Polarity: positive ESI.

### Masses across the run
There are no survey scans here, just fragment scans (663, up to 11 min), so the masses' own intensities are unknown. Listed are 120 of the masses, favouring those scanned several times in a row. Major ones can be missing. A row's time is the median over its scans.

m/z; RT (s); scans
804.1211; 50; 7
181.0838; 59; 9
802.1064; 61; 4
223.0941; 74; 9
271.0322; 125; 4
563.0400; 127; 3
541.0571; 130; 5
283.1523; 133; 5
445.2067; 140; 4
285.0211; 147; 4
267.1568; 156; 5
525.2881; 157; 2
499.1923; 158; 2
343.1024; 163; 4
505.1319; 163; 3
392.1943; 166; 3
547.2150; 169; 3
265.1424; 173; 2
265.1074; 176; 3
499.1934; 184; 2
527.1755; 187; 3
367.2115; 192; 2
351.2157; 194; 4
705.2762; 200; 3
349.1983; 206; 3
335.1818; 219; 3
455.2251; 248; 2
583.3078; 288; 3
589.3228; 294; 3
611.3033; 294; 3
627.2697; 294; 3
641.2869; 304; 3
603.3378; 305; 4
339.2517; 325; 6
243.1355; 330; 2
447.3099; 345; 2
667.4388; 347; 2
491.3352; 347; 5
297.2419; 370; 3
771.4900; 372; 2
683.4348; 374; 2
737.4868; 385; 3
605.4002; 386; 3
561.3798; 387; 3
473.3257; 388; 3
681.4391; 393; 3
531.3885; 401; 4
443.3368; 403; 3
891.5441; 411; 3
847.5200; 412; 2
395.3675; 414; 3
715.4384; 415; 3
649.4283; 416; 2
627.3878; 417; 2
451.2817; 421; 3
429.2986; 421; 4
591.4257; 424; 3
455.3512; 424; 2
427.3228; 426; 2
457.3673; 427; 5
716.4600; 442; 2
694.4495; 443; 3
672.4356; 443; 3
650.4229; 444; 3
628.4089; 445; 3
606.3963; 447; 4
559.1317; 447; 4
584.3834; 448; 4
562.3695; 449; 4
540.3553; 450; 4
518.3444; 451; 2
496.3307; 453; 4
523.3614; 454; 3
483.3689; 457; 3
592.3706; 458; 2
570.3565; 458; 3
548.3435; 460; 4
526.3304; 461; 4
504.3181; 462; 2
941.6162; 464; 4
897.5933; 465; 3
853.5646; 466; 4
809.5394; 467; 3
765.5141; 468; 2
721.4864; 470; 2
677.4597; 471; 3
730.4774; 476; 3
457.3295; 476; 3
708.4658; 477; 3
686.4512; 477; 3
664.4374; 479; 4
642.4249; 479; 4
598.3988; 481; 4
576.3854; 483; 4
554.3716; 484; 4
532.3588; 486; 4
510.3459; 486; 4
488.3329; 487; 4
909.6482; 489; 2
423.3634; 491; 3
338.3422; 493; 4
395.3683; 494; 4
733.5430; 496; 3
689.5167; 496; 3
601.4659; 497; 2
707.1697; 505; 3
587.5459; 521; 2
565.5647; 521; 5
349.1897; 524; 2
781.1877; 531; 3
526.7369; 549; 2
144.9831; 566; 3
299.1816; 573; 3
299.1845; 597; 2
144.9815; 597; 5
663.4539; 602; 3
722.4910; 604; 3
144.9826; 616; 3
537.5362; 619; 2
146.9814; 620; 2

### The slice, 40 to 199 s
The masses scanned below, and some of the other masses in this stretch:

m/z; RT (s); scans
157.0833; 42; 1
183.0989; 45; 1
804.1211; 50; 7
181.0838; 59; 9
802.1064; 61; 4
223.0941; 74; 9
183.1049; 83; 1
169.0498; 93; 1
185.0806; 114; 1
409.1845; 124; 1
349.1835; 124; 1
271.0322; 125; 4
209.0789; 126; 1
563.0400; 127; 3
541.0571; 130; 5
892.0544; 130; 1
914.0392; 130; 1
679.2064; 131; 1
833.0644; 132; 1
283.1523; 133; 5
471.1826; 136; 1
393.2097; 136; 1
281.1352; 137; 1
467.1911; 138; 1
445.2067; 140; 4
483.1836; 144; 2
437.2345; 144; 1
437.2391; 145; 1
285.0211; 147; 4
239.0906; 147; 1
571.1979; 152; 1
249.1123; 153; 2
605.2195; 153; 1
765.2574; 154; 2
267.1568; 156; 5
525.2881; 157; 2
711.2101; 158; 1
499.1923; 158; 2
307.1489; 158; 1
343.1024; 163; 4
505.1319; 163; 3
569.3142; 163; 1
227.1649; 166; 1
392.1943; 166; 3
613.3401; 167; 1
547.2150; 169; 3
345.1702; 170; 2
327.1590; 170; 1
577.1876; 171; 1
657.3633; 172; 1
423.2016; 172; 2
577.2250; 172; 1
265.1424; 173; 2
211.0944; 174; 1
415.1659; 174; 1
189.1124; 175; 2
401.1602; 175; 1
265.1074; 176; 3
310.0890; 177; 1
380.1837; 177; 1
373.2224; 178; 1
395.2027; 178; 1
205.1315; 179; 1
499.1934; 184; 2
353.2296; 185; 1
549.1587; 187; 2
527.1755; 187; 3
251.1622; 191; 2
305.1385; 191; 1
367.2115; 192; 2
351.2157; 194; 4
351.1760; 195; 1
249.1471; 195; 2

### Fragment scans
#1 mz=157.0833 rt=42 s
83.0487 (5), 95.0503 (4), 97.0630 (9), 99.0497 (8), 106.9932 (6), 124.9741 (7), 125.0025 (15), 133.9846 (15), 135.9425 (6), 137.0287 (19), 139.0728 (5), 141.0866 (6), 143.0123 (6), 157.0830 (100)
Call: Ion formula C6H14NaO3+; adduct and structure open. This ion alone may not settle the call.

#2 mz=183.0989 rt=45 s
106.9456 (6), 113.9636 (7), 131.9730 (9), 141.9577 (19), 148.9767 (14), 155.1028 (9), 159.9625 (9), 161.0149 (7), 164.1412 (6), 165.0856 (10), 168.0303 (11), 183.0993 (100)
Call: Reads as inorganic or metal-containing ion. A better scan would help confirm this. Estimated probability 0.77.

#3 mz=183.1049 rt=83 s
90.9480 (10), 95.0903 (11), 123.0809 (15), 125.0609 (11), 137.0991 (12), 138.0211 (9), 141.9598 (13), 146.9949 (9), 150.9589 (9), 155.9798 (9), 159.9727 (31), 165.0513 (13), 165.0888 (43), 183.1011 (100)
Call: Neutral losses: CH2O2 to 137.0991.

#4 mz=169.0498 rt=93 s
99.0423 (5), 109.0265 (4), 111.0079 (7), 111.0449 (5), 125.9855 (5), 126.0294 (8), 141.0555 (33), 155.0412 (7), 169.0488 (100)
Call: Ion formula C8H9O4+; adduct and structure open. A better scan would help confirm this.

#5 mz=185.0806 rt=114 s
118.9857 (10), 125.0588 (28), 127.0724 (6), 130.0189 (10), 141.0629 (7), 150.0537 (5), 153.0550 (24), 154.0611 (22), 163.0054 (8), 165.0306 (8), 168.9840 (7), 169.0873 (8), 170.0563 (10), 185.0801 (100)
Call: C9H13O4+; most likely C9H12O4 as [M+H]+. No structure assigned.

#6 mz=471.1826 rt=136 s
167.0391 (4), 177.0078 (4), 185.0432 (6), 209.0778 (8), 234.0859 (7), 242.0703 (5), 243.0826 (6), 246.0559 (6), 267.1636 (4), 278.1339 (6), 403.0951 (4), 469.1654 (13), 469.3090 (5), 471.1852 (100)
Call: Best ion formula, uncertain: C20H32NaO11+. This ion alone may not settle the call.

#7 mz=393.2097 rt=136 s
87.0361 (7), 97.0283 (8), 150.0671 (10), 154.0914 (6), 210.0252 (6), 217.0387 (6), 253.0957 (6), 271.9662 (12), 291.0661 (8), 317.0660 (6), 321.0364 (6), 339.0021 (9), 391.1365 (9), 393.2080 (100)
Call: Ion formula C16H34NaO9+; adduct and structure open. This ion alone may not settle the call.

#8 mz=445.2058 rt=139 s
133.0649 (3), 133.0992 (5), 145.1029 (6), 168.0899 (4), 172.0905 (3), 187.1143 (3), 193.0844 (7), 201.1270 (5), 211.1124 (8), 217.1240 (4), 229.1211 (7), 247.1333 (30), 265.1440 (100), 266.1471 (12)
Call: Tentatively dihydrophaseic acid 4-O-glucoside, CC(C=CC1(O)C2(C)COC1(C)CC(OC1OC(CO)C(O)C(O)C1O)C2)=CC(=O)O or a related isomer (C21H32O10, [M+H]+). A better scan would help confirm this. Estimated probability 0.56.
Peak formulas, by exact mass: m/z 201.1270 C14H17O+; m/z 229.1211 C15H17O2+; m/z 247.1333 C15H19O3+ (C6H14O7 lost); m/z 265.1440 C15H21O4+ (C6H12O6 lost)

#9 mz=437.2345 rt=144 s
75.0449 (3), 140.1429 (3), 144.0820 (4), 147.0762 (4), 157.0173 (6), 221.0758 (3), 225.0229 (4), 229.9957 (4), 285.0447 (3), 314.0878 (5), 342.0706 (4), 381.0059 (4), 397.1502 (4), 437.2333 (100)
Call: Best ion formula, uncertain: C18H38NaO10+. This ion alone may not settle the call.

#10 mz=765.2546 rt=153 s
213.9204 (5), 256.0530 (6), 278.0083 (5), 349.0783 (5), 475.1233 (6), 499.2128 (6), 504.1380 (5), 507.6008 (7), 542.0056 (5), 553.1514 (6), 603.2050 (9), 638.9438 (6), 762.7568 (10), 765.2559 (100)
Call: Best ion formula, uncertain: C34H46NaO18+. A better scan would help confirm this.

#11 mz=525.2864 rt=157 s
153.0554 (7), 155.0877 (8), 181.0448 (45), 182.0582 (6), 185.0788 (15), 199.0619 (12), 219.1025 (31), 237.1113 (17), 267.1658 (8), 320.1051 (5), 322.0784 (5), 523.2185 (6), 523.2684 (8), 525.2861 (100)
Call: Best ion formula, uncertain: C22H46NaO12+. This ion alone may not settle the call.

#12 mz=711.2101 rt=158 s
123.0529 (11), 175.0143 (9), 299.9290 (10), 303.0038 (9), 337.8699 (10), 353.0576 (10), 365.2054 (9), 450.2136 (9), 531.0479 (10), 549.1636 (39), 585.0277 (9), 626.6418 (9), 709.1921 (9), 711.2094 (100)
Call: Ion formula C30H40NaO18+; adduct and structure open. A better scan would help confirm this.

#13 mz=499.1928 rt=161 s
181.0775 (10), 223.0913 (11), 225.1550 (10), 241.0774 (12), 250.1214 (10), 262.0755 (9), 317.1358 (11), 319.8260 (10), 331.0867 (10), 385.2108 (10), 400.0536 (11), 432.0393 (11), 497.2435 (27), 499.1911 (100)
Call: Best ion formula, uncertain: C25H32NaO9+. A better scan would help confirm this.

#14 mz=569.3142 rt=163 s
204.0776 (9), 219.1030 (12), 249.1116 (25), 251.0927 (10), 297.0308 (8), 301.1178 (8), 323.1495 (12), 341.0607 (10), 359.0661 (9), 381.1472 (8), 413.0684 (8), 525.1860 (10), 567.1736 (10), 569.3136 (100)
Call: Best ion formula, uncertain: C24H50NaO13+. This ion alone may not settle the call.

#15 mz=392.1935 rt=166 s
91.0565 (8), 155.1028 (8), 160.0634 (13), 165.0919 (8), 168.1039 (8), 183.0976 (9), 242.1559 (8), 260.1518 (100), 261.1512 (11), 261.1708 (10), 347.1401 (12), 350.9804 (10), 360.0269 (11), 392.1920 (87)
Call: C18H26N5O5+; most likely C18H25N5O5 as [M+H]+. No structure assigned. Estimated probability 0.90. Likely class: Purine nucleosides. A better scan would help confirm this.
Peak formulas, by exact mass: m/z 160.0634 C9H8N2O+•; m/z 183.0976 C5H15N2O5+; m/z 260.1518 C15H20N2O2+•; m/z 261.1708 C14H21N4O+ (C4H5NO4 lost); m/z 392.1920 C18H26N5O5+ (precursor)
Possible structures for C18H25N5O5 [M+H]+ (probability): CCCCCC(O)c1cnc2c3ncn(C4OC(CO)C(O)C4O)c3ncn12 (in silico): 0.16; CCCCCC(O)C#Cc1nc(N)c2ncn(C3OC(CO)C(O)C3O)c2n1: 0.09; not listed: 0.75

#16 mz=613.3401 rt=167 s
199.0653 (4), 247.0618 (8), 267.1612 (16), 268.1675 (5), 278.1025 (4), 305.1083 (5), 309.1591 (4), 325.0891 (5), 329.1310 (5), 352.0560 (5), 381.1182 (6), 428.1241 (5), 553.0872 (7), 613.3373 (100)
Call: Ion formula C26H54NaO14+; adduct and structure open. This ion alone may not settle the call.

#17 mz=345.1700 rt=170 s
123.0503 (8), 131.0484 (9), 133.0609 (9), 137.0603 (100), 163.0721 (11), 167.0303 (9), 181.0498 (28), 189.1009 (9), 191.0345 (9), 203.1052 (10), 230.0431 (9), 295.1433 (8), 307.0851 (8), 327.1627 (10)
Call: C20H25O5+; most likely C20H24O5 as [M+H]+. No structure assigned. Estimated probability 0.70.
Peak formulas, by exact mass: m/z 131.0484 C9H7O+; m/z 137.0603 C8H9O2+; m/z 181.0498 C9H9O4+ (C11H16O lost); m/z 191.0345 C10H7O4+ (C10H18O lost)
Possible structures (probability): 3,4-Divanillyltetrahydrofuran, COc1cc(CC2COCC2Cc2ccc(O)c(OC)c2)ccc1O as [M+H]+: 0.07; Secoisolariciresinol, COc1cc(CC(CO)C(CO)Cc2ccc(O)c(OC)c2)ccc1O as [M+H-H2O]+: 0.05; not listed: 0.88

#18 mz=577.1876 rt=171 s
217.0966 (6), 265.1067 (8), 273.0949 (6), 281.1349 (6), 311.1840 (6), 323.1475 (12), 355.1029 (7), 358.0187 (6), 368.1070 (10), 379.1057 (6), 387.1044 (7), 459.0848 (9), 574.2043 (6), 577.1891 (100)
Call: Best ion formula, uncertain: C26H34NaO13+. This ion alone may not settle the call.

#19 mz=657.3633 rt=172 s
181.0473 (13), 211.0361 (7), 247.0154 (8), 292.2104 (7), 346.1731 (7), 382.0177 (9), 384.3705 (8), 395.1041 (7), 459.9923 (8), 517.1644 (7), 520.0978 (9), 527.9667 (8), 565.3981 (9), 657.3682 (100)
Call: Best ion formula, uncertain: C28H58NaO15+. This ion alone may not settle the call.

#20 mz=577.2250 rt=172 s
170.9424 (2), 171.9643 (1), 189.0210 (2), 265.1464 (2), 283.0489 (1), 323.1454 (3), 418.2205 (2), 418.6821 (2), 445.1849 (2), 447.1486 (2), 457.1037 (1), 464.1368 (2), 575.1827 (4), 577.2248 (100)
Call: Best ion formula, uncertain: C27H38NaO12+. A better scan would help confirm this.

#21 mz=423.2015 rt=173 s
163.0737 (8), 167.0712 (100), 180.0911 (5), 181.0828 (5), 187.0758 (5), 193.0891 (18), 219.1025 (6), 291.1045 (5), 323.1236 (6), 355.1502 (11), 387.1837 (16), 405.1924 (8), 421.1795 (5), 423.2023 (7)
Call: Best ion formula, uncertain: C22H31O8+. This ion alone may not settle the call.

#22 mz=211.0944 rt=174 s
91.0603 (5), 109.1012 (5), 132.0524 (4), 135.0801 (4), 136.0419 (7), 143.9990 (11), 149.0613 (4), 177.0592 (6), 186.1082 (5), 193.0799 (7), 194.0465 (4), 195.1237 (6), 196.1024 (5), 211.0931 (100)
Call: Best ion formula, uncertain: C9H16NaO4+. A better scan would help confirm this.

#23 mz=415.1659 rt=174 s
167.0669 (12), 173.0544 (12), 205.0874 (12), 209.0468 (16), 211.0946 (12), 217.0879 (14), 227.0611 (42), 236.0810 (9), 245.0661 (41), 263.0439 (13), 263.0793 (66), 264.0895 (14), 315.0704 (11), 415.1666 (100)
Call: Reads as metal adduct ion. A better scan would help confirm this. Estimated probability 0.56.

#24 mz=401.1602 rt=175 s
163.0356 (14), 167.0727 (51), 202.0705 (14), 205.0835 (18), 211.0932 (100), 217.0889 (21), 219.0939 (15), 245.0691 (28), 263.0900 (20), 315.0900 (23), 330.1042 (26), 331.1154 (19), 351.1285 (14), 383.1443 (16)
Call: Ion formula C22H25O7+; adduct and structure open. A better scan would help confirm this. Some main peaks are unassigned, so the spectrum may be mixed.

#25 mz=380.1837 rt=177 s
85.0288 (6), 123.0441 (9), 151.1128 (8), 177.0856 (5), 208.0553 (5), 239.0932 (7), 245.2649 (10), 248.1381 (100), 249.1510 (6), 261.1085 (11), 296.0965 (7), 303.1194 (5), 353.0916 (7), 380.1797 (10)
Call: Best ion formula, uncertain: C18H26N3O6+. A better scan would help confirm this. Estimated probability 0.75.
Peak formulas, by exact mass: m/z 85.0288 C4H5O2+; m/z 123.0441 C7H7O2+; m/z 208.0553 C5H10N3O6+ (C13H16 lost); m/z 248.1381 C13H18N3O2+ (C5H8O4 lost); m/z 261.1085 C10H17N2O6+ (C8H9N lost); m/z 380.1797 C18H26N3O6+ (precursor)

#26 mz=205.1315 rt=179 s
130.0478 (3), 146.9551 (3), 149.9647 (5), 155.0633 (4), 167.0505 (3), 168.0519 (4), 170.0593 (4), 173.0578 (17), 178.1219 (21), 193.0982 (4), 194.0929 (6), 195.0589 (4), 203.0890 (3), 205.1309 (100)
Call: Ion formula C10H18N2NaO+; adduct and structure open. A better scan would help confirm this.

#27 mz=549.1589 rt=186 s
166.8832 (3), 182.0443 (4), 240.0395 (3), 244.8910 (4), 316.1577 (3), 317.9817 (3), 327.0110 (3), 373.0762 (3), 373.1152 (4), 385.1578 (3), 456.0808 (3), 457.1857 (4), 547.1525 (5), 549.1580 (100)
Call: Best ion formula, uncertain: C24H30NaO13+. This ion alone may not settle the call.

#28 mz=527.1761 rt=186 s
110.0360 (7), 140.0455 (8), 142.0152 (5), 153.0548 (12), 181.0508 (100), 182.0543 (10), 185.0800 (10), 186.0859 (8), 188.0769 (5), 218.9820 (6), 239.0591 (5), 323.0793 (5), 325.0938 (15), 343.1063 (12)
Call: Ion formula C24H31O13+; adduct and structure open. A better scan would help confirm this.

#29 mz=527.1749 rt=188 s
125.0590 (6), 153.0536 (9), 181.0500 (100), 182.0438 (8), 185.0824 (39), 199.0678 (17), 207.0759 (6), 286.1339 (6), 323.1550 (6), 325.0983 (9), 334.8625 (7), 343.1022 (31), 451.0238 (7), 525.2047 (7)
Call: C24H31O13+; most likely C24H30O13 as [M+H]+. No structure assigned. A better scan would help confirm this. Estimated probability 0.78.
Peak formulas, by exact mass: m/z 125.0590 C7H9O2+; m/z 153.0536 C8H9O3+; m/z 181.0500 C9H9O4+; m/z 343.1022 C15H19O9+ (C9H12O4 lost)
Possible structures for C24H30O13 [M+H]+ (probability): COc1cc(C(=O)OCC2OC(Oc3cc(OC)c(OC)c(OC)c3)C(O)C(O)C2O)cc(OC)c1O: 0.19; COc1cc(OC)c(OC2OC(COC(=O)c3cc(OC)c(O)c(OC)c3)C(O)C(O)C2O)c(OC)c1 (in silico): 0.03; not listed: 0.78

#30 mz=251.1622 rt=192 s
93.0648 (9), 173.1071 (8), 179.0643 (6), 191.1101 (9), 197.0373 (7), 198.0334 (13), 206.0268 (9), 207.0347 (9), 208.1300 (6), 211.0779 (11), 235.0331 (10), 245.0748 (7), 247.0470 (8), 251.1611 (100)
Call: Best ion formula, uncertain: C13H24NaO3+. A better scan would help confirm this.

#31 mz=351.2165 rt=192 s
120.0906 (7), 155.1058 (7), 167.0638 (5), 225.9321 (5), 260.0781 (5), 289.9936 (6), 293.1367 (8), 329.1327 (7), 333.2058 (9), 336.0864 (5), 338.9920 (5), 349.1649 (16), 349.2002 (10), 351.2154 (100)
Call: Best ion formula, uncertain: C20H31O5+.

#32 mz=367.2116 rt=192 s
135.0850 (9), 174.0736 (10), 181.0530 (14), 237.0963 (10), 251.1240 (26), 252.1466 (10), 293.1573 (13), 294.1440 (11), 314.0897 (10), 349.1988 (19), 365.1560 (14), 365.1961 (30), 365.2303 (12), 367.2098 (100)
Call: Best ion formula, uncertain: C20H31O6+.

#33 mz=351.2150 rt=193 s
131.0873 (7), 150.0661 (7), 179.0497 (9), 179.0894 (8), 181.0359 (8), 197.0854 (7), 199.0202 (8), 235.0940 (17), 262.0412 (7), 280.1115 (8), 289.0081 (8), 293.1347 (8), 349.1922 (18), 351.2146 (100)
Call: Best ion formula, uncertain: C20H31O5+. A better scan would help confirm this.

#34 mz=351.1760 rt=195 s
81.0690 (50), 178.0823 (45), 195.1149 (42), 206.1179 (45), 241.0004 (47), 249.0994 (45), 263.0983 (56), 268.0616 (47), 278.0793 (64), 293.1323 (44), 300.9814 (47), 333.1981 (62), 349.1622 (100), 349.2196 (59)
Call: Best ion formula, uncertain: C17H28NaO6+. A better scan would help confirm this.

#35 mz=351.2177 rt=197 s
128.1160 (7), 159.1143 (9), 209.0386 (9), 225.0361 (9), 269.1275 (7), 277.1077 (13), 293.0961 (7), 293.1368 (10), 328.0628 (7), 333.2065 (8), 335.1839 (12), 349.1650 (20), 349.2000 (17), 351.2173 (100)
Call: Best ion formula, uncertain: C20H31O5+. A better scan would help confirm this.

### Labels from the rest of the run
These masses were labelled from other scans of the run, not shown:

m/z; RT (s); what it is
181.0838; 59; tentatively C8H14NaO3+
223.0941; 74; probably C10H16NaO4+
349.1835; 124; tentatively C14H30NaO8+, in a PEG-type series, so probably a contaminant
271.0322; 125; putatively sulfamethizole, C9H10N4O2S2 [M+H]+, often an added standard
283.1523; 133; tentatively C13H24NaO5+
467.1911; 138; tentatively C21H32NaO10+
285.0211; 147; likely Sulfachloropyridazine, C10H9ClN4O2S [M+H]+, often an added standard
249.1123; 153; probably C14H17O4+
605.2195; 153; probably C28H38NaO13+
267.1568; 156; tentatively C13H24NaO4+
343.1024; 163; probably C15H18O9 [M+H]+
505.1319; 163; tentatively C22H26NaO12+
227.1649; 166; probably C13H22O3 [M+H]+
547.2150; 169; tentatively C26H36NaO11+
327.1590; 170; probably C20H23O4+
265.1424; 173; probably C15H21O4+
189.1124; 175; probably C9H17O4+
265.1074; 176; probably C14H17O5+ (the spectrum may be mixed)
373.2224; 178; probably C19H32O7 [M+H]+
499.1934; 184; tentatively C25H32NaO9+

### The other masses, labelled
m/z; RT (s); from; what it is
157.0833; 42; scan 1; probably C6H14NaO3+
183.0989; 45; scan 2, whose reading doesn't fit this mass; not assigned
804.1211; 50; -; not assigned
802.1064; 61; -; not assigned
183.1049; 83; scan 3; not assigned
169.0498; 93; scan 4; probably C8H9O4+
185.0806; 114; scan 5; probably C9H12O4 [M+H]+
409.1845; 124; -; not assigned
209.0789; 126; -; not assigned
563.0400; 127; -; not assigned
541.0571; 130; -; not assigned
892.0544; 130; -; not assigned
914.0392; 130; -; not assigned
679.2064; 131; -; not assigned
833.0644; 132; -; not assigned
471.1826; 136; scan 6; tentatively C20H32NaO11+
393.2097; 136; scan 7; probably C16H34NaO9+, in a PEG-type series, so probably a contaminant
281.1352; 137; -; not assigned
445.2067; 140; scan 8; tentatively dihydrophaseic acid 4-O-glucoside or an isomer, C21H32O10 [M+H]+
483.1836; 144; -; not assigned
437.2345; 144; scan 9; tentatively C18H38NaO10+, in a PEG-type series, so probably a contaminant
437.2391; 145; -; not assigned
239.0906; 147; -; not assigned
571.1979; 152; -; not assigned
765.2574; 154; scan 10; tentatively C34H46NaO18+
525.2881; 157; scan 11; tentatively C22H46NaO12+, in a PEG-type series, so probably a contaminant
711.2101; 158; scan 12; probably C30H40NaO18+
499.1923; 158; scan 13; tentatively C25H32NaO9+
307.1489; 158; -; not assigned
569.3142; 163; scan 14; tentatively C24H50NaO13+, in a PEG-type series, so probably a contaminant
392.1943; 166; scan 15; probably C18H25N5O5 [M+H]+
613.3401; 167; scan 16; probably C26H54NaO14+, in a PEG-type series, so probably a contaminant
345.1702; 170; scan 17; probably C20H24O5 [M+H]+
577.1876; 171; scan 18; tentatively C26H34NaO13+
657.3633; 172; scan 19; tentatively C28H58NaO15+
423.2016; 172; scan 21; tentatively C22H31O8+
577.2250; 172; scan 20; tentatively C27H38NaO12+
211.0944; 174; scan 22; tentatively C9H16NaO4+
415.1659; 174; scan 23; probably a metal adduct ion
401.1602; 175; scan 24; probably C22H25O7+ (the spectrum may be mixed)
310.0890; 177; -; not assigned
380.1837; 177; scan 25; tentatively C18H26N3O6+
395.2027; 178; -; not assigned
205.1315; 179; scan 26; probably C10H18N2NaO+
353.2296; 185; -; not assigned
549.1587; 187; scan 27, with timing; probably [M+Na]+ of the molecule that gives 527.1755 (C24H30O13)
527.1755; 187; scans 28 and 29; probably C24H30O13 [M+H]+
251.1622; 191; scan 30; tentatively C13H24NaO3+
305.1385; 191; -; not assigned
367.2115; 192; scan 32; tentatively C20H31O6+
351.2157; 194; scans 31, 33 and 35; tentatively C20H31O5+
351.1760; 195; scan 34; tentatively C17H28NaO6+
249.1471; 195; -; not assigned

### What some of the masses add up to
- At 187 s, 2 masses probably come from one molecule, C24H30O13: 527.1755 [M+H]+ and 549.1587 [M+Na]+.